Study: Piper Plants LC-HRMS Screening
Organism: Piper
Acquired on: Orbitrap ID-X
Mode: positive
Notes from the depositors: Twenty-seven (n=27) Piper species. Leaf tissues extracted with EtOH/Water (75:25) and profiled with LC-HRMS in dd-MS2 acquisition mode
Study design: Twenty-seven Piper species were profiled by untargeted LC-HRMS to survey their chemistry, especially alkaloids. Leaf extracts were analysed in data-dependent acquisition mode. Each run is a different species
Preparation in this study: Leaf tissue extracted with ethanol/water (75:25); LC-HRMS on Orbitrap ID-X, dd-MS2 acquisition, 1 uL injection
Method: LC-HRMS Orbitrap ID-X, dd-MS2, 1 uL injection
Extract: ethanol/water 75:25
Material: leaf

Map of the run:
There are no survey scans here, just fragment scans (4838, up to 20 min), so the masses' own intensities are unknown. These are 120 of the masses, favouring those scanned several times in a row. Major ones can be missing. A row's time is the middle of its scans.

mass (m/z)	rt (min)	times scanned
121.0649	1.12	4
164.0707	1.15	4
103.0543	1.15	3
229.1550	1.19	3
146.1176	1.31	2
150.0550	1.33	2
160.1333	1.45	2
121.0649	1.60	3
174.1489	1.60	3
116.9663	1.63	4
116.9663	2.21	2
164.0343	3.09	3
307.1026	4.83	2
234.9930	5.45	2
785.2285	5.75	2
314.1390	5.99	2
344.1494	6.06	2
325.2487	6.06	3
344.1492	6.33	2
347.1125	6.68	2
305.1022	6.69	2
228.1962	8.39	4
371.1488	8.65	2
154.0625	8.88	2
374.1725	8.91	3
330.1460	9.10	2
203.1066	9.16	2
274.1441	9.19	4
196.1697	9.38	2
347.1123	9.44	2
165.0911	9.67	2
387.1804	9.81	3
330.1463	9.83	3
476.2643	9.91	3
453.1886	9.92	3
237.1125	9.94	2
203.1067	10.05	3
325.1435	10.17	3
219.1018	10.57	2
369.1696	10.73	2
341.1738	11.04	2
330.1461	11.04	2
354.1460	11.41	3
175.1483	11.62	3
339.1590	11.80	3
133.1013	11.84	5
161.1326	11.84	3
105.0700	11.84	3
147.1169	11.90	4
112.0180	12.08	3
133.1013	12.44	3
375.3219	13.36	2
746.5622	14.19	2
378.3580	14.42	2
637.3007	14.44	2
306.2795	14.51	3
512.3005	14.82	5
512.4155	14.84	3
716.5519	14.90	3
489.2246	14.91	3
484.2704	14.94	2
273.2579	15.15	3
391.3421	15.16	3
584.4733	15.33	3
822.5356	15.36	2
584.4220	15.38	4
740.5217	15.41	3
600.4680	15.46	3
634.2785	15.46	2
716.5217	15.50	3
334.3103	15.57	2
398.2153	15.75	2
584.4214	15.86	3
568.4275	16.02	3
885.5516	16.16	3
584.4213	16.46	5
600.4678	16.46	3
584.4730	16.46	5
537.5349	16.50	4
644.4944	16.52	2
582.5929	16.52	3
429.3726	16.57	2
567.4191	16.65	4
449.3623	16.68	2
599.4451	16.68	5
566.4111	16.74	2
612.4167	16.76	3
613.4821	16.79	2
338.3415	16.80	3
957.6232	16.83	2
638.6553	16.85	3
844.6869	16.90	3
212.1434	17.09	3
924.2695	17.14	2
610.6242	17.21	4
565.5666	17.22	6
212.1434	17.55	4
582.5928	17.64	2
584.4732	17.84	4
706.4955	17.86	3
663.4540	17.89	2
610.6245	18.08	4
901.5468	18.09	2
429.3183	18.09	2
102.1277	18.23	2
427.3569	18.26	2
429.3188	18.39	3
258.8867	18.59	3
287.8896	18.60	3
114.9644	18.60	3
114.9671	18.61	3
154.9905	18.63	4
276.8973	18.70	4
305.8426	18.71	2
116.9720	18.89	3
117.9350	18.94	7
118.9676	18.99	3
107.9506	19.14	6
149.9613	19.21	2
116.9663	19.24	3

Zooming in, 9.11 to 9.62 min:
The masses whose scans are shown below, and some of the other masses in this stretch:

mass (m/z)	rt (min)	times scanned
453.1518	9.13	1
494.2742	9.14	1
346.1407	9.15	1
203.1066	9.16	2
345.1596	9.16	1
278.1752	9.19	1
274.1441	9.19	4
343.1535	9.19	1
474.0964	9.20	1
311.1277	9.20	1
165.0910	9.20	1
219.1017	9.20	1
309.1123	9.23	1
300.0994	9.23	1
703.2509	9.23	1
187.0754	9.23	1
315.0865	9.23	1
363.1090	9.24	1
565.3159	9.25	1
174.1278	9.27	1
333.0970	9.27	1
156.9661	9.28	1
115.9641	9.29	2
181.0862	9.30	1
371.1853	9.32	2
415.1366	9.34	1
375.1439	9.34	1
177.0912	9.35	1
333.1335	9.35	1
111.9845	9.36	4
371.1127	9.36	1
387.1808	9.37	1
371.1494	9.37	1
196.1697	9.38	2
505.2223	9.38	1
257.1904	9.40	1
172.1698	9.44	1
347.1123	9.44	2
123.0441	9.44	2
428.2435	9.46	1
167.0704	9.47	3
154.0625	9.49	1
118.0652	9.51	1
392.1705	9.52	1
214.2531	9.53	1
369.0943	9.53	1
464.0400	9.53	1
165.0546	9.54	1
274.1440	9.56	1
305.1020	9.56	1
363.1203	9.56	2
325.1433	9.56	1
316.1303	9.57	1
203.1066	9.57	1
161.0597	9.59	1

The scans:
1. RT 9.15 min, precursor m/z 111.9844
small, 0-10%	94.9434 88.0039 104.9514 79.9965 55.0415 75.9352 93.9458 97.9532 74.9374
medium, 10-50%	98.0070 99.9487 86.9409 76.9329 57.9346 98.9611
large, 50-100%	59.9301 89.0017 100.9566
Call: Likely inorganic or metal-containing ion. Confidence 0.80.

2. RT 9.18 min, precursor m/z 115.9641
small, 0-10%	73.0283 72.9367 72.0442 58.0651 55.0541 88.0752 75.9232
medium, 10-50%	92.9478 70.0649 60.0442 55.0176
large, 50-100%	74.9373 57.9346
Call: Likely nickel adduct ion: NiC2H4NO+. Confidence 0.86.

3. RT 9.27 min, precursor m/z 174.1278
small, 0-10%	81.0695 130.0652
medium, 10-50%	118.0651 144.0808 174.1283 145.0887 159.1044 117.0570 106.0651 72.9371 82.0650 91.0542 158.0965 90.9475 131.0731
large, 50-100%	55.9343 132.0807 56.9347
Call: C12H16N+; most likely C12H15N as [M+H]+. No structure assigned. Confidence 0.79.
Ranked candidates for C12H15N [M+H]+: 2,2,4-Trimethyl-1,2-dihydroquinoline, CC1=CC(C)(C)Nc2ccccc21, p=0.45; 2,2,3-trimethyl-1H-quinoline, CC1=Cc2ccccc2NC1(C)C, p=0.06; something else, p=0.49
Fragment ions: 81.0695 C6H9+ (C6H7N lost); 82.0650 C5H8N+ (C7H8 lost); 91.0542 C7H7+ (C5H9N lost); 106.0651 C7H8N+ (C5H8 lost); 117.0570 C8H7N+•; 118.0651 C8H8N+ (C4H8 lost); 130.0652 C9H8N+ (C3H8 lost); 131.0731 C9H9N+•; 132.0807 C9H10N+ (C3H6 lost); 144.0808 C10H10N+ (C2H6 lost); 145.0887 C10H11N+•; 158.0965 C11H12N+ (CH4 lost); 159.1044 C11H13N+•; 174.1283 precursor

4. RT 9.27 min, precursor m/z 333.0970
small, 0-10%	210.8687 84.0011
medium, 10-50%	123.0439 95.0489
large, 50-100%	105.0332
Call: The ion is C17H17O7+. Confidence 0.99.
Fragment ions: 95.0489 C6H7O+; 105.0332 C7H5O+; 123.0439 C7H7O2+

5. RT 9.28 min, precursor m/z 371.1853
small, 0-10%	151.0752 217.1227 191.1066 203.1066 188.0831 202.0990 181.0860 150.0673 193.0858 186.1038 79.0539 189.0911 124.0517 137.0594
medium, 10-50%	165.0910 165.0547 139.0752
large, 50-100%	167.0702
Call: The ion is C22H27O5+. Confidence 1.00.
Fragment ions: 139.0752 C8H11O2+; 151.0752 C9H11O2+; 165.0547 C9H9O3+; 165.0910 C10H13O2+; 167.0702 C9H11O3+; 181.0860 C10H13O3+; 191.1066 C12H15O2+; 203.1066 C13H15O2+; 217.1227 C14H17O2+

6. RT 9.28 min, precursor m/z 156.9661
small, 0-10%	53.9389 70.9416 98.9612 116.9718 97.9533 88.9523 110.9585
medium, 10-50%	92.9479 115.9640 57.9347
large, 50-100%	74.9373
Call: Likely inorganic or metal-containing ion. Confidence 0.80.

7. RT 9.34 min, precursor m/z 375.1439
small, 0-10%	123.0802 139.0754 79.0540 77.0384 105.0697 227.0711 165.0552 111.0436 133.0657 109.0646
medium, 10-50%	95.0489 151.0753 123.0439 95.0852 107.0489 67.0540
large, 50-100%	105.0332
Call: The ion is C20H23O7+. Confidence 0.99. Class: Benzene and substituted derivatives.
Ranked candidates for C20H24O8 [M+H-H2O]+: CCOC1C=CC(OC(C)=O)C(OC(C)=O)C1(O)COC(=O)c1ccccc1, p=0.28; something else, p=0.72
Fragment ions: 67.0540 C5H7+; 79.0540 C6H7+; 95.0489 C6H7O+; 95.0852 C7H11+; 105.0332 C7H5O+; 107.0489 C7H7O+; 123.0439 C7H7O2+; 123.0802 C8H11O+; 139.0754 C8H11O2+; 151.0753 C9H11O2+

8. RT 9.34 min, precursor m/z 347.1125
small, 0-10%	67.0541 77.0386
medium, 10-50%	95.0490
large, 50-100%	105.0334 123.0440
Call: The ion is C18H19O7+. Confidence 1.00.
Ranked candidates: CC(=O)OC1C=CC2OC2(COC(=O)c2ccccc2)C1OC(C)=O as [M+H]+, p=0.13; CC(=O)OC1C=CC(O)C(O)(COC(=O)c2ccccc2)C1OC(C)=O as [M+H-H2O]+, p=0.03; something else, p=0.84
Fragment ions: 95.0490 C6H7O+; 105.0334 C7H5O+; 123.0440 C7H7O2+

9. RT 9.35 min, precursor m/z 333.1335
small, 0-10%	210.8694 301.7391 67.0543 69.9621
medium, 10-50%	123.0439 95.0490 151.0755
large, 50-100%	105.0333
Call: The ion is C18H21O6+. Confidence 0.99. Class: Benzene and substituted derivatives.
Fragment ions: 95.0490 C6H7O+; 105.0333 C7H5O+; 123.0439 C7H7O2+; 151.0755 C9H11O2+

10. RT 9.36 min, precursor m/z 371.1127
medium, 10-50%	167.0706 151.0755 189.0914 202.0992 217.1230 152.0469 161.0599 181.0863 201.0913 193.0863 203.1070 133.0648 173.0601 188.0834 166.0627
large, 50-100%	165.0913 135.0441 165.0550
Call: Ion formula probably C20H19O7+. Confidence 0.70.
Fragment ions: 133.0648 C9H9O+; 135.0441 C8H7O2+; 151.0755 C9H11O2+; 152.0469 C8H8O3+•; 161.0599 C10H9O2+; 165.0550 C9H9O3+; 165.0913 C10H13O2+; 166.0627 C9H10O3+•; 167.0706 C9H11O3+; 173.0601 C11H9O2+; 181.0863 C10H13O3+; 188.0834 C12H12O2+•; 189.0914 C12H13O2+; 193.0863 C11H13O3+; 201.0913 C13H13O2+; 202.0992 C13H14O2+•; 203.1070 C13H15O2+

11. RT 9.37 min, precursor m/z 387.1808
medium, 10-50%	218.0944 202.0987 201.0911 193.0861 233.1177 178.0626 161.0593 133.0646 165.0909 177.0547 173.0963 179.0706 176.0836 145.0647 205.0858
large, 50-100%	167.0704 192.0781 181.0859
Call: The ion is C22H27O6+. Confidence 1.00.
Fragment ions: 133.0646 C9H9O+; 145.0647 C10H9O+; 161.0593 C10H9O2+; 165.0909 C10H13O2+; 167.0704 C9H11O3+; 173.0963 C12H13O+; 176.0836 C11H12O2+•; 177.0547 C10H9O3+; 178.0626 C10H10O3+•; 179.0706 C10H11O3+; 181.0859 C10H13O3+; 192.0781 C11H12O3+•; 193.0861 C11H13O3+; 201.0911 C13H13O2+; 202.0987 C13H14O2+•; 205.0858 C12H13O3+; 233.1177 C14H17O3+

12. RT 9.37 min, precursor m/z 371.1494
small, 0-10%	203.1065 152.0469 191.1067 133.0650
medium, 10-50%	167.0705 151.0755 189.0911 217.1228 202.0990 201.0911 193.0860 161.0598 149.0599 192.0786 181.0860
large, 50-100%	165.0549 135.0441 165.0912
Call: The ion is C21H23O6+. Confidence 1.00.
Fragment ions: 133.0650 C9H9O+; 135.0441 C8H7O2+; 149.0599 C9H9O2+; 151.0755 C9H11O2+; 161.0598 C10H9O2+; 165.0549 C9H9O3+; 165.0912 C10H13O2+; 167.0705 C9H11O3+; 181.0860 C10H13O3+; 189.0911 C12H13O2+; 191.1067 C12H15O2+; 192.0786 C11H12O3+•; 193.0860 C11H13O3+; 201.0911 C13H13O2+; 202.0990 C13H14O2+•; 203.1065 C13H15O2+; 217.1228 C14H17O2+

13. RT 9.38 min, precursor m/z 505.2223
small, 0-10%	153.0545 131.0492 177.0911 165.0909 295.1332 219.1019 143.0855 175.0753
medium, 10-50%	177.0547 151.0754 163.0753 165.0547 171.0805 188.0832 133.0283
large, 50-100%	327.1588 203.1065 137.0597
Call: The ion is C30H33O7+. Confidence 0.94.
Fragment ions: 131.0492 C9H7O+; 133.0283 C8H5O2+; 137.0597 C8H9O2+; 143.0855 C11H11+; 151.0754 C9H11O2+; 153.0545 C8H9O3+; 163.0753 C10H11O2+; 165.0547 C9H9O3+; 165.0909 C10H13O2+; 171.0805 C12H11O+; 175.0753 C11H11O2+; 177.0547 C10H9O3+; 177.0911 C11H13O2+; 188.0832 C12H12O2+•; 203.1065 C13H15O2+; 219.1019 C13H15O3+; 295.1332 C19H19O3+; 327.1588 C20H23O4+

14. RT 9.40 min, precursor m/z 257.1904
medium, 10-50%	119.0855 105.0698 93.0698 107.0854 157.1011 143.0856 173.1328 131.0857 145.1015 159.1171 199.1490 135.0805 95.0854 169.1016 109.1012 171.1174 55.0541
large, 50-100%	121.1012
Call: The ion is C18H25O+. Confidence 1.00. Class: Prenol lipids.
Fragment ions: 55.0541 C4H7+; 93.0698 C7H9+; 95.0854 C7H11+; 105.0698 C8H9+; 107.0854 C8H11+; 109.1012 C8H13+; 119.0855 C9H11+; 121.1012 C9H13+; 131.0857 C10H11+; 135.0805 C9H11O+; 143.0856 C11H11+; 145.1015 C11H13+; 157.1011 C12H13+; 159.1171 C12H15+ (C6H10O lost); 169.1016 C13H13+ (C5H12O lost); 171.1174 C13H15+ (C5H10O lost); 173.1328 C13H17+ (C5H8O lost)

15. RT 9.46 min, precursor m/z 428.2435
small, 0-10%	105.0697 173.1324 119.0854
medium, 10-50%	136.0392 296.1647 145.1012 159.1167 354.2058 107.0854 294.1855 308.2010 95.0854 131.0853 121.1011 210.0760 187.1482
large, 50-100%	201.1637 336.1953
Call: The ion is C25H34NO5+. Confidence 0.99.
Fragment ions: 95.0854 C7H11+; 105.0697 C8H9+; 107.0854 C8H11+; 119.0854 C9H11+; 121.1011 C9H13+; 131.0853 C10H11+; 136.0392 C7H6NO2+; 145.1012 C11H13+; 159.1167 C12H15+; 173.1324 C13H17+; 187.1482 C14H19+; 201.1637 C15H21+; 210.0760 C10H12NO4+; 294.1855 C20H24NO+; 296.1647 C19H22NO2+; 308.2010 C21H26NO+; 336.1953 C22H26NO2+ (C3H8O3 lost); 354.2058 C22H28NO3+ (C3H6O2 lost)

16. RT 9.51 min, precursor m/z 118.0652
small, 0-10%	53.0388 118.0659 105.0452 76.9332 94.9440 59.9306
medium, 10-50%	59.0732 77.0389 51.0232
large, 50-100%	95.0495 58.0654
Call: The ion is C8H8N+. Much of the strong signal is not assigned to this ion.

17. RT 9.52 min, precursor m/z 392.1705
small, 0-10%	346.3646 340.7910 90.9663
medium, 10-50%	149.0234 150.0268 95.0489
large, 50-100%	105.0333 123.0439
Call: The ion is C20H26NO7+. Confidence 0.98.
Fragment ions: 95.0489 C6H7O+; 105.0333 C7H5O+; 123.0439 C7H7O2+; 149.0234 C8H5O3+

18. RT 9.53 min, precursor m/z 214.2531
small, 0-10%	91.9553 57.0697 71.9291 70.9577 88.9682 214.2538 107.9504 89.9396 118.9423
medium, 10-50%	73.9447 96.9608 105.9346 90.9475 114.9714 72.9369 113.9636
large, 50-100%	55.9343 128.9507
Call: Likely inorganic or metal-containing ion. Confidence 0.80.

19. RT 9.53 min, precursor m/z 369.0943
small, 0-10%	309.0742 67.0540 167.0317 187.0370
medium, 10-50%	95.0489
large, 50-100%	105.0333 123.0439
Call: C18H18NaO7+; most likely C18H18O7 as [M+Na]+. No structure assigned. Confidence 0.98. Class: Benzene and substituted derivatives.
Ranked candidates for C18H18O7 [M+Na]+: CC(=O)OC1C=CC2OC2(COC(=O)c2ccccc2)C1OC(C)=O, p=0.13; CC(=O)OC(OC(=O)c1ccccc1)C1=CC=CC(O)C1OC(C)=O, p=0.07; CC(=O)OCC1C=CC(=O)C(OC(=O)c2ccccc2)C1OC(C)=O, p=0.04; something else, p=0.76
Fragment ions: 95.0489 C6H7O+; 105.0333 C7H5O+; 123.0439 C7H7O2+; 309.0742 C18H13O5+

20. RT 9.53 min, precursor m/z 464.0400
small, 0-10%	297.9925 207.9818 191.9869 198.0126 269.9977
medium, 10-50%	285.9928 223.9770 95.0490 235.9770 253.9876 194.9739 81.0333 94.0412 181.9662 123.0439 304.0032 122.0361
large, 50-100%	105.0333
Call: By mass alone: 123.0439 C7H7O2+, 95.0490 C6H7O+, 81.0333 C5H5O+. Candidate ion formulas, none certain: C18H14N3O10S+ 0.10. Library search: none.

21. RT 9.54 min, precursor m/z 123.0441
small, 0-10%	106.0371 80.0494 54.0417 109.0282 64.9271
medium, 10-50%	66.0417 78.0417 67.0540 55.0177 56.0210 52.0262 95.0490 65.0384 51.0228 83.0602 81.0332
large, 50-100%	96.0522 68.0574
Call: C7H7O2+; most likely C7H6O2 as [M+H]+. No structure assigned. Much of the strong signal is not assigned to this ion.

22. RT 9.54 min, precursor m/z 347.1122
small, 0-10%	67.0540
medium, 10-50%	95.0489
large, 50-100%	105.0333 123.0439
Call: The ion is C18H19O7+. Confidence 1.00.
Ranked candidates: CC(=O)OC1C=CC2OC2(COC(=O)c2ccccc2)C1OC(C)=O as [M+H]+, p=0.13; CC(=O)OC1C=CC(O)C(O)(COC(=O)c2ccccc2)C1OC(C)=O as [M+H-H2O]+, p=0.03; something else, p=0.84
Fragment ions: 95.0489 C6H7O+; 105.0333 C7H5O+; 123.0439 C7H7O2+

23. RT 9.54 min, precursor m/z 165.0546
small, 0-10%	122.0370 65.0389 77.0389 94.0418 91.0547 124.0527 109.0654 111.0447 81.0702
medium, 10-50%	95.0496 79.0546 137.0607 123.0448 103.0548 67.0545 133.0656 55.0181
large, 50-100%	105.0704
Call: The ion is C9H9O3+. Confidence 1.00.
Fragment ions: 55.0181 C3H3O+; 65.0389 C5H5+; 67.0545 C5H7+ (C4H2O3 lost); 77.0389 C6H5+ (C3H4O3 lost); 79.0546 C6H7+ (C3H2O3 lost); 91.0547 C7H7+ (C2H2O3 lost); 95.0496 C6H7O+ (C3H2O2 lost); 103.0548 C8H7+ (CH2O3 lost); 123.0448 C7H7O2+ (C2H2O lost)

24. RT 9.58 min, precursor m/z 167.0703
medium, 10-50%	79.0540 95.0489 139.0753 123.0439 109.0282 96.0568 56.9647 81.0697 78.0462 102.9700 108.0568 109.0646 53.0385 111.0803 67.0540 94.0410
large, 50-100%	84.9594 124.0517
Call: C9H11O3+; most likely C9H10O3 as [M+H]+. No structure assigned. Confidence 0.97.
Ranked candidates for C9H10O3 [M+H]+: 3,4-Dimethoxybenzaldehyde, COc1ccc(C=O)cc1OC, p=0.11; 2,4-Dimethoxybenzaldehyde, COc1ccc(C=O)c(OC)c1, p=0.07; something else, p=0.82
Fragment ions: 53.0385 C4H5+; 67.0540 C5H7+; 78.0462 C6H6+•; 79.0540 C6H7+ (C3H4O3 lost); 81.0697 C6H9+ (C3H2O3 lost); 94.0410 C6H6O+•; 95.0489 C6H7O+ (C3H4O2 lost); 108.0568 C7H8O+•; 109.0282 C6H5O2+ (C3H6O lost); 109.0646 C7H9O+ (C2H2O2 lost); 111.0803 C7H11O+ (C2O2 lost); 123.0439 C7H7O2+ (C2H4O lost); 124.0517 C7H8O2+•; 139.0753 C8H11O2+ (CO lost)

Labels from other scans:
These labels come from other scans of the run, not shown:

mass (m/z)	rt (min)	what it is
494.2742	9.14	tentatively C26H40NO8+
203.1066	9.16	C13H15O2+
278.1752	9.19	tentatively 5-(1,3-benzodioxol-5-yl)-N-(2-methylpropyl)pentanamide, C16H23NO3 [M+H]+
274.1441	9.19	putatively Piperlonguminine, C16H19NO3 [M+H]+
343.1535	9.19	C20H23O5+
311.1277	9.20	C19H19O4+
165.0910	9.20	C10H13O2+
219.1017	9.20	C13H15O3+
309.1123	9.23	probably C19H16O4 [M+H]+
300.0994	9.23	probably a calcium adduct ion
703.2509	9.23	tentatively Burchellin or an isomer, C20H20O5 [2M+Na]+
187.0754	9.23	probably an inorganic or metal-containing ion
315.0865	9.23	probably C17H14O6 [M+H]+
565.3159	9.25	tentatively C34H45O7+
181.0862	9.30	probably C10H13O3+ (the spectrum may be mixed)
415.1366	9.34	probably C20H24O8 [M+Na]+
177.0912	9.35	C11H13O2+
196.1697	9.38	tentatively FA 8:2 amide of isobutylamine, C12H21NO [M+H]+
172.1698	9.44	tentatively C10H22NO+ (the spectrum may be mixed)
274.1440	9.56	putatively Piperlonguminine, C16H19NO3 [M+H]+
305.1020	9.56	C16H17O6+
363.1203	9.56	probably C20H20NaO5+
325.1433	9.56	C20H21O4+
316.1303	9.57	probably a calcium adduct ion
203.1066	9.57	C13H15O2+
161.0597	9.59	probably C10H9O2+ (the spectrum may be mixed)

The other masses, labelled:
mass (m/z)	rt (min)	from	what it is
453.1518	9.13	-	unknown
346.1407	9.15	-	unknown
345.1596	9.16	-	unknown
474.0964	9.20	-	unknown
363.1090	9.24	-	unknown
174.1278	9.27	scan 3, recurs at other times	probably C12H15N [M+H]+ (perhaps background, or a peak's tail)
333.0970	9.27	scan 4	C17H17O7+
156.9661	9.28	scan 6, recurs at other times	probably an inorganic or metal-containing ion (perhaps background, or a peak's tail)
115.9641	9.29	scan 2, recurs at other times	probably a nickel adduct ion (perhaps background, or a peak's tail)
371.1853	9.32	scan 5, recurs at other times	C22H27O5+ (perhaps background, or a peak's tail)
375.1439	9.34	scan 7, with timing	probably [M+H-H2O]+ of the molecule that gives 415.1366 (C20H24O8)
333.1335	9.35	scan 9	C18H21O6+
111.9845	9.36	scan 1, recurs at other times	probably an inorganic or metal-containing ion (perhaps background, or a peak's tail)
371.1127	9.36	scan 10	tentatively C20H19O7+
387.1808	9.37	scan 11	C22H27O6+
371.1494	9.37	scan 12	C21H23O6+
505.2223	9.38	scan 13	C30H33O7+
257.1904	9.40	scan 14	C18H25O+
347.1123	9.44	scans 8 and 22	C18H19O7+
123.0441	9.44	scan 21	probably C7H6O2 [M+H]+ (the spectrum may be mixed)
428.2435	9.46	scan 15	C25H34NO5+
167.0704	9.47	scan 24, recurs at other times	probably C9H10O3 [M+H]+ (perhaps background, or a peak's tail)
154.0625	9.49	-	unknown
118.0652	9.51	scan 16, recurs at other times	probably C8H8N+ (the spectrum may be mixed) (perhaps background, or a peak's tail)
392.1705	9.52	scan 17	C20H26NO7+
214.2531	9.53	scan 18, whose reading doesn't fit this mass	unknown
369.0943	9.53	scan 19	probably C18H18O7 [M+Na]+
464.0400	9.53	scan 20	unknown
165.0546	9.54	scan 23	C9H9O3+

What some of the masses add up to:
- At 9.34 min, 2 masses probably come from one molecule, C20H24O8: 415.1366 [M+Na]+ and 375.1439 [M+H-H2O]+.